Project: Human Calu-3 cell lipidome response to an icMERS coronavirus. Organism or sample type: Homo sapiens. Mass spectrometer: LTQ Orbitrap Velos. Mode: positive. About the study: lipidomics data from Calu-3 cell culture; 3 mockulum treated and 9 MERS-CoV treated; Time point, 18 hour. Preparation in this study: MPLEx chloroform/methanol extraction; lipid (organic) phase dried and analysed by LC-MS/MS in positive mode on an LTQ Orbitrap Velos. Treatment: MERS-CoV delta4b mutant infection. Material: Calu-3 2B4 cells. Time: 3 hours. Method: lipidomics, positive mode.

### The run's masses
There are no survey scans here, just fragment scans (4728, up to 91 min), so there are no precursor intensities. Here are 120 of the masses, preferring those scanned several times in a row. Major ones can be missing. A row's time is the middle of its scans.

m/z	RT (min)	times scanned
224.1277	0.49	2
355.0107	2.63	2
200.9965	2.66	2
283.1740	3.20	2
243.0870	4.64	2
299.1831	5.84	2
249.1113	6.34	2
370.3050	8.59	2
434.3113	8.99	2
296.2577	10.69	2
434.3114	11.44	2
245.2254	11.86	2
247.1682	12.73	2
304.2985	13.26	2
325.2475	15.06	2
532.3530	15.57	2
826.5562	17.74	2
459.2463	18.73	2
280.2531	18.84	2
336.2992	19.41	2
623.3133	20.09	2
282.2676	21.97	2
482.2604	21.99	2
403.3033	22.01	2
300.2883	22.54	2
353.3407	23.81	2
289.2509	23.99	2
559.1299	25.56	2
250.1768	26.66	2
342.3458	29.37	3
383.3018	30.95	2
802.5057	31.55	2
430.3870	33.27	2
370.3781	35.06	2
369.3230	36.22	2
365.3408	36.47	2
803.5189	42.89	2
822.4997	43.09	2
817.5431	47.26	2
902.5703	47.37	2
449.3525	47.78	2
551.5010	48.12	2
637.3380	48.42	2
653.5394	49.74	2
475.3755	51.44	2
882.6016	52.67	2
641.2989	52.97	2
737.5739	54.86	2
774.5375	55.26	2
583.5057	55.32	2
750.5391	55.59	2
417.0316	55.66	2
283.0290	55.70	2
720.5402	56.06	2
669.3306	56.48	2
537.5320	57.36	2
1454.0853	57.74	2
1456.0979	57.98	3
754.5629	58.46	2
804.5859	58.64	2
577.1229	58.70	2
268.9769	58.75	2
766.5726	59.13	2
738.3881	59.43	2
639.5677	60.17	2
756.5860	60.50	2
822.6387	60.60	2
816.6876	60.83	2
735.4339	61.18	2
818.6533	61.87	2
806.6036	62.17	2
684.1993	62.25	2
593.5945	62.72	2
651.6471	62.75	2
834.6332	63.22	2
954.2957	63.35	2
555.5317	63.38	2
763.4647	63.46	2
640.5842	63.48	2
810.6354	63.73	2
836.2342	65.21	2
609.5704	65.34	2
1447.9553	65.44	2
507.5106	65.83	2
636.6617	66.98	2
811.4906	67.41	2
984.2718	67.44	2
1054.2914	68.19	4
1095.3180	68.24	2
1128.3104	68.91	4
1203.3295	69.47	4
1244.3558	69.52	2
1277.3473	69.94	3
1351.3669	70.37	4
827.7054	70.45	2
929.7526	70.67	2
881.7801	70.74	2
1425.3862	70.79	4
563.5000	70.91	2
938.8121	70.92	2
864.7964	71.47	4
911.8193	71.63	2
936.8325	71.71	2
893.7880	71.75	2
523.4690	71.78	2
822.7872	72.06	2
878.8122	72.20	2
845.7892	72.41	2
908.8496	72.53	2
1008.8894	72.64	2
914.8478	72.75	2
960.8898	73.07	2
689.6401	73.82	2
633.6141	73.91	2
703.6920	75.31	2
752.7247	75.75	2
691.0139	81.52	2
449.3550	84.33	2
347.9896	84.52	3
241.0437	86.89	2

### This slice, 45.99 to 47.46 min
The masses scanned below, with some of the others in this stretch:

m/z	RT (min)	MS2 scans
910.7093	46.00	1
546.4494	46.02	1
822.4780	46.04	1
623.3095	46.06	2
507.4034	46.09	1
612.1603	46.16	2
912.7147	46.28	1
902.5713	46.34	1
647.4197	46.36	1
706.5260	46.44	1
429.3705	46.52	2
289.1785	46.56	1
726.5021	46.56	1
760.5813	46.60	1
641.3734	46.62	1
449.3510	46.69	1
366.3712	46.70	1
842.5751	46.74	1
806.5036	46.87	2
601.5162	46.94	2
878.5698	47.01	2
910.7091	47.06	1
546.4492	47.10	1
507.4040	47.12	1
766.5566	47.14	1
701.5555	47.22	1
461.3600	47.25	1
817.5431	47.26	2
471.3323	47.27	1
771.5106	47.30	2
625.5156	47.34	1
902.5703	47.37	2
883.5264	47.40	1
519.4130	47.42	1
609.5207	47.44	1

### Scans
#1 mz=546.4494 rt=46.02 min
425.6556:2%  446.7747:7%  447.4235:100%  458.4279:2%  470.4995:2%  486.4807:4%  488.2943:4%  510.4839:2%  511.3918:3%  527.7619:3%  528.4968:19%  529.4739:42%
Ion formula probably C34H60NO4+. This scan alone may not settle the call.

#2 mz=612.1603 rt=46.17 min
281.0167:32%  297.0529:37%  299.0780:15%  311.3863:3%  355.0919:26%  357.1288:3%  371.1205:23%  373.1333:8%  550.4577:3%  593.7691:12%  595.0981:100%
Likely siloxane background ion. This scan alone may not settle the call. Confidence 0.93.

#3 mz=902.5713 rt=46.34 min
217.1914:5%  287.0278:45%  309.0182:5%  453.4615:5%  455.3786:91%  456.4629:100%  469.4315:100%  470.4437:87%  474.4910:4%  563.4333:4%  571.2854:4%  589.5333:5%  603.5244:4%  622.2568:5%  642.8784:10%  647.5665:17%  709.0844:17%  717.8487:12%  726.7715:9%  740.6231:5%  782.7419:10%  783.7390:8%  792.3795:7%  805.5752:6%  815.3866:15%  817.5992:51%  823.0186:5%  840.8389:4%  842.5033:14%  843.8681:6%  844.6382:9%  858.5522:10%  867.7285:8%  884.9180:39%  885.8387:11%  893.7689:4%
Ion formula probably C47H85NO13P+. This ion alone may not settle the call.

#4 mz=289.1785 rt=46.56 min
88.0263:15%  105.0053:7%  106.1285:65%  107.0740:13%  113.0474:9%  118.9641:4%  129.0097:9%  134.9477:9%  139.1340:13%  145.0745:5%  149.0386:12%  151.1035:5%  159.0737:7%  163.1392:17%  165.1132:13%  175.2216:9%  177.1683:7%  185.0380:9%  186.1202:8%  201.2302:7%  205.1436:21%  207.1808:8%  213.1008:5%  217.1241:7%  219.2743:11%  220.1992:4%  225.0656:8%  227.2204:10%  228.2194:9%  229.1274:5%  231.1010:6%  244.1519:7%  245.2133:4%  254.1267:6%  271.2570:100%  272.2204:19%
Ion formula probably C18H25O3+. This scan alone may not settle the call. Much of the strong signal is not assigned to this ion.

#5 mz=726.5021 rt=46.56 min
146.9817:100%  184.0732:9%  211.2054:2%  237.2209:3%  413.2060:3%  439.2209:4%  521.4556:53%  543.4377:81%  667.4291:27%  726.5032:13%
Likely formula C38H74NO8P ([M+Na]+, ion C38H74NNaO8P+). Confidence 0.87. Class: Glycerophospholipids.
Peak formulas, by exact mass:
  146.9817 C2H5NaO4P+
  439.2209 C21H37NaO6P+
  667.4291 C35H65NaO8P+
  726.5032 precursor

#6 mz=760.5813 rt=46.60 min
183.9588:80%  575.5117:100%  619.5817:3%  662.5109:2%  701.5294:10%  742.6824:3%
Ion formula probably C42H83NO8P+. This scan alone may not settle the call.

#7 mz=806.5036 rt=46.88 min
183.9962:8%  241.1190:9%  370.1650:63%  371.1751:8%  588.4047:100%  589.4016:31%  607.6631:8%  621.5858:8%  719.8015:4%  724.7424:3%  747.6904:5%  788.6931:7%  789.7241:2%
Likely formula C48H69N3O6 ([M+Na]+, ion C48H69N3NaO6+). Confidence 0.75. Class: Benzene and substituted derivatives. This scan alone may not settle the call.
Peak formulas, by exact mass:
  183.9962 C3H3N3NaO5+
  370.1650 C21H24NO5+
  588.4047 C38H54NO4+

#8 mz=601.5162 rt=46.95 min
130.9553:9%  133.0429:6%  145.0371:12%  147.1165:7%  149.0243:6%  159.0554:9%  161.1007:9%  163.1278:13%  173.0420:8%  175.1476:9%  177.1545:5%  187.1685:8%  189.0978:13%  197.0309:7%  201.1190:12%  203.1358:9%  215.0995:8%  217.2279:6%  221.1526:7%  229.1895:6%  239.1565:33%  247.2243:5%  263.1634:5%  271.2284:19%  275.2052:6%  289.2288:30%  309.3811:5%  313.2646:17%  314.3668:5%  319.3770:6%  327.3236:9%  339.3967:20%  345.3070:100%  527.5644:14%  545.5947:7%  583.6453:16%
The ion is C39H69O4+. This scan alone may not settle the call. Much of the strong signal is not assigned to this ion.

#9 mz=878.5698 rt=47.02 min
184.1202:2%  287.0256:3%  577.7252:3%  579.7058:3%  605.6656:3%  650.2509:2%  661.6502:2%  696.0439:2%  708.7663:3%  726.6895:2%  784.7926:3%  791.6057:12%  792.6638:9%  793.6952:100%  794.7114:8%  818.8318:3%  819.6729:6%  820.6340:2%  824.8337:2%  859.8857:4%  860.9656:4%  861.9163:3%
Ion formula probably C45H85NO13P+. This ion alone may not settle the call. Much of the strong signal is not assigned to this ion.

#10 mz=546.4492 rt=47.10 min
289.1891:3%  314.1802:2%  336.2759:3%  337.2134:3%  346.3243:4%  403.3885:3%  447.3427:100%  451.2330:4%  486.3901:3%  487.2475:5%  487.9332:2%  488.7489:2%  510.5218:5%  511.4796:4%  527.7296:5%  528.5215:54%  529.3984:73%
Ion formula probably C34H60NO4+. This scan alone may not settle the call.

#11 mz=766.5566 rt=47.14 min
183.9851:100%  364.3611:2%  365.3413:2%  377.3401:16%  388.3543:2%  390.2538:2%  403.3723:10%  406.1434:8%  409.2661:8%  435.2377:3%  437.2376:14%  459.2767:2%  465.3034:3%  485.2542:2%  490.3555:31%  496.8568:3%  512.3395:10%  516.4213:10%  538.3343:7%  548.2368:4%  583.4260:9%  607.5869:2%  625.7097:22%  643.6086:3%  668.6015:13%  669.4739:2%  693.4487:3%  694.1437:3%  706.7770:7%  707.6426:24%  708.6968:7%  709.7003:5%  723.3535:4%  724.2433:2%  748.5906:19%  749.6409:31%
Ion formula probably C40H81NO10P+.

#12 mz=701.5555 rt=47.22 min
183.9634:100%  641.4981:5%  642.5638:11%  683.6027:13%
Ion formula probably C39H78N2O6P+. This scan alone may not settle the call. Much of the strong signal is not assigned to this ion.

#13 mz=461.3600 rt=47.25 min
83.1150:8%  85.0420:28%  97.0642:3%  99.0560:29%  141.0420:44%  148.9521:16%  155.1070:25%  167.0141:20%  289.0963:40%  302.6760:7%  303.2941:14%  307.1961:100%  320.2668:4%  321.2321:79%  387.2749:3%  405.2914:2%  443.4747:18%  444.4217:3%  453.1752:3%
Ion formula probably C29H49O4+. This scan alone may not settle the call. Much of the strong signal is not assigned to this ion.

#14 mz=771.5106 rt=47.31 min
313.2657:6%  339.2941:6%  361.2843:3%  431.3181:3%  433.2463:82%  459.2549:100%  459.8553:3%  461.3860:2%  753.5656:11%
Ion formula probably C40H77NaO10P+.

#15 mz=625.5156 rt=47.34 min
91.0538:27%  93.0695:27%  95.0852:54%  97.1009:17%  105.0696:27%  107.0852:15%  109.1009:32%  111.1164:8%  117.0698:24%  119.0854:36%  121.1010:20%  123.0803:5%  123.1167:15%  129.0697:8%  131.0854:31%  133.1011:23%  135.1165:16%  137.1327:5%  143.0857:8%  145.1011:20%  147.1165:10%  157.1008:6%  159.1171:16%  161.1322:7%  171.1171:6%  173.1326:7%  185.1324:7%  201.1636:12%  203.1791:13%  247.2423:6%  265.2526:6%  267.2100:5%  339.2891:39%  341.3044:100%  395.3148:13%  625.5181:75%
Ion formula probably C41H69O4+.
Peak formulas, by exact mass:
  91.0538 C7H7+
  93.0695 C7H9+
  95.0852 C7H11+
  97.1009 C7H13+
  105.0696 C8H9+
  107.0852 C8H11+
  109.1009 C8H13+
  111.1164 C8H15+
  117.0698 C9H9+
  119.0854 C9H11+
  121.1010 C9H13+
  123.0803 C8H11O+
  123.1167 C9H15+
  129.0697 C10H9+
  131.0854 C10H11+
  133.1011 C10H13+
  135.1165 C10H15+
  137.1327 C10H17+
  143.0857 C11H11+
  145.1011 C11H13+
  147.1165 C11H15+
  157.1008 C12H13+
  159.1171 C12H15+
  161.1322 C12H17+
  171.1171 C13H15+
  173.1326 C13H17+
  185.1324 C14H17+
  201.1636 C15H21+
  203.1791 C15H23+
  247.2423 C18H31+
  265.2526 C18H33O+
  267.2100 C20H27+
  339.2891 C21H39O3+
  341.3044 C21H41O3+
  395.3148 C24H43O4+
  625.5181 precursor

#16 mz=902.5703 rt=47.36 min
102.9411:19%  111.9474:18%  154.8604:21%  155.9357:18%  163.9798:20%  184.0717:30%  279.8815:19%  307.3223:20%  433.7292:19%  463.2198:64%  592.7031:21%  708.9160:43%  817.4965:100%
Ion formula probably C47H85NO13P+. This scan alone may not settle the call.

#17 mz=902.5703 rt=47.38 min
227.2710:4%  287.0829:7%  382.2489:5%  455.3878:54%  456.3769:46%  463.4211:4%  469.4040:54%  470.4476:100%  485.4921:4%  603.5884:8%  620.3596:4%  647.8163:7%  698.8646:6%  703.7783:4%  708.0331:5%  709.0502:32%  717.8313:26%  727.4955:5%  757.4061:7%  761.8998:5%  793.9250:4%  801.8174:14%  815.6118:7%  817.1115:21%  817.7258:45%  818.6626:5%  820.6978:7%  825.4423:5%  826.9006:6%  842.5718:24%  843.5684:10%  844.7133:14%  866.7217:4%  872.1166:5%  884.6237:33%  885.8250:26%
Ion formula probably C47H85NO13P+. This scan alone may not settle the call. Confidence 0.72.
Peak formulas, by exact mass:
  287.0829 C16H16O3P+
  382.2489 C21H37NO3P+
  455.3878 C31H51O2+
  469.4040 C32H53O2+
  485.4921 C31H65O3+
  603.5884 C44H75+

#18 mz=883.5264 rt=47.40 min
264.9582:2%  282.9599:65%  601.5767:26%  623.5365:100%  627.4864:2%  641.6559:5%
Likely formula C45H81O13P ([M+Na]+, ion C45H81NaO13P+). Confidence 0.90. Class: Glycerophospholipids. This scan alone may not settle the call.
Peak formulas, by exact mass:
  282.9599 C8H5NaO8P+
  601.5767 C37H77O5+

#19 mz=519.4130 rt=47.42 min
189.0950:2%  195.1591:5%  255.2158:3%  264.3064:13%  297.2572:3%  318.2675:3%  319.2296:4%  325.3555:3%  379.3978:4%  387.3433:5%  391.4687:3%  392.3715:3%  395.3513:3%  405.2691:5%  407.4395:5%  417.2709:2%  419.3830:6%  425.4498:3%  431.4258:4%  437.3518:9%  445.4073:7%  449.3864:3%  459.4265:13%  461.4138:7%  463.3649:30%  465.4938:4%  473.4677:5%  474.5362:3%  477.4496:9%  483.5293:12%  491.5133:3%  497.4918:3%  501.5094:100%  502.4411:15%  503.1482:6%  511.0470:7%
Ion formula probably C31H55N2O4+. This scan alone may not settle the call.

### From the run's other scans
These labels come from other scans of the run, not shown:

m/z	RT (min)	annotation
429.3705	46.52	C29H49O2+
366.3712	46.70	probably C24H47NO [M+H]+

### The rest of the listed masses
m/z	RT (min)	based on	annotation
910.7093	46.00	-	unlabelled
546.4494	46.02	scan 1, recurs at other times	tentatively C34H60NO4+ (perhaps background, or a peak's tail)
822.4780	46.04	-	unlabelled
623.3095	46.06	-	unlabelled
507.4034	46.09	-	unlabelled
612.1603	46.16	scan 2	probably a siloxane background ion
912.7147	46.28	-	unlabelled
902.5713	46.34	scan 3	tentatively C47H85NO13P+
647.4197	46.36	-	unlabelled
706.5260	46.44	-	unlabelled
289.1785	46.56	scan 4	tentatively C18H25O3+ (the spectrum may be mixed)
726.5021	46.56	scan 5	probably C38H74NO8P [M+Na]+
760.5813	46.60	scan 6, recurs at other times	tentatively C42H83NO8P+ (perhaps background, or a peak's tail)
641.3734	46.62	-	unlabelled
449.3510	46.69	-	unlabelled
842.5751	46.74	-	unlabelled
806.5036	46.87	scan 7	probably C48H69N3O6 [M+Na]+
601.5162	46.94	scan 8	probably C39H69O4+ (the spectrum may be mixed)
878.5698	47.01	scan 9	tentatively C45H85NO13P+ (the spectrum may be mixed)
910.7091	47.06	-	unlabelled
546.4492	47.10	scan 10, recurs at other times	tentatively C34H60NO4+ (perhaps background, or a peak's tail)
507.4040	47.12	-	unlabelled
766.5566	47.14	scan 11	tentatively C40H81NO10P+
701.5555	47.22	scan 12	tentatively C39H78N2O6P+ (the spectrum may be mixed)
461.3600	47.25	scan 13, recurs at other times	tentatively C29H49O4+ (the spectrum may be mixed) (perhaps background, or a peak's tail)
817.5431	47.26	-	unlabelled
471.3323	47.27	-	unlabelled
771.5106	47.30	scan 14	tentatively C40H77NaO10P+
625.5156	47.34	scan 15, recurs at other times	tentatively C41H69O4+ (perhaps background, or a peak's tail)
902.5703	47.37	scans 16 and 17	tentatively C47H85NO13P+
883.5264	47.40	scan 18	probably C45H81O13P [M+Na]+
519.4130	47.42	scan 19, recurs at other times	tentatively C31H55N2O4+ (perhaps background, or a peak's tail)
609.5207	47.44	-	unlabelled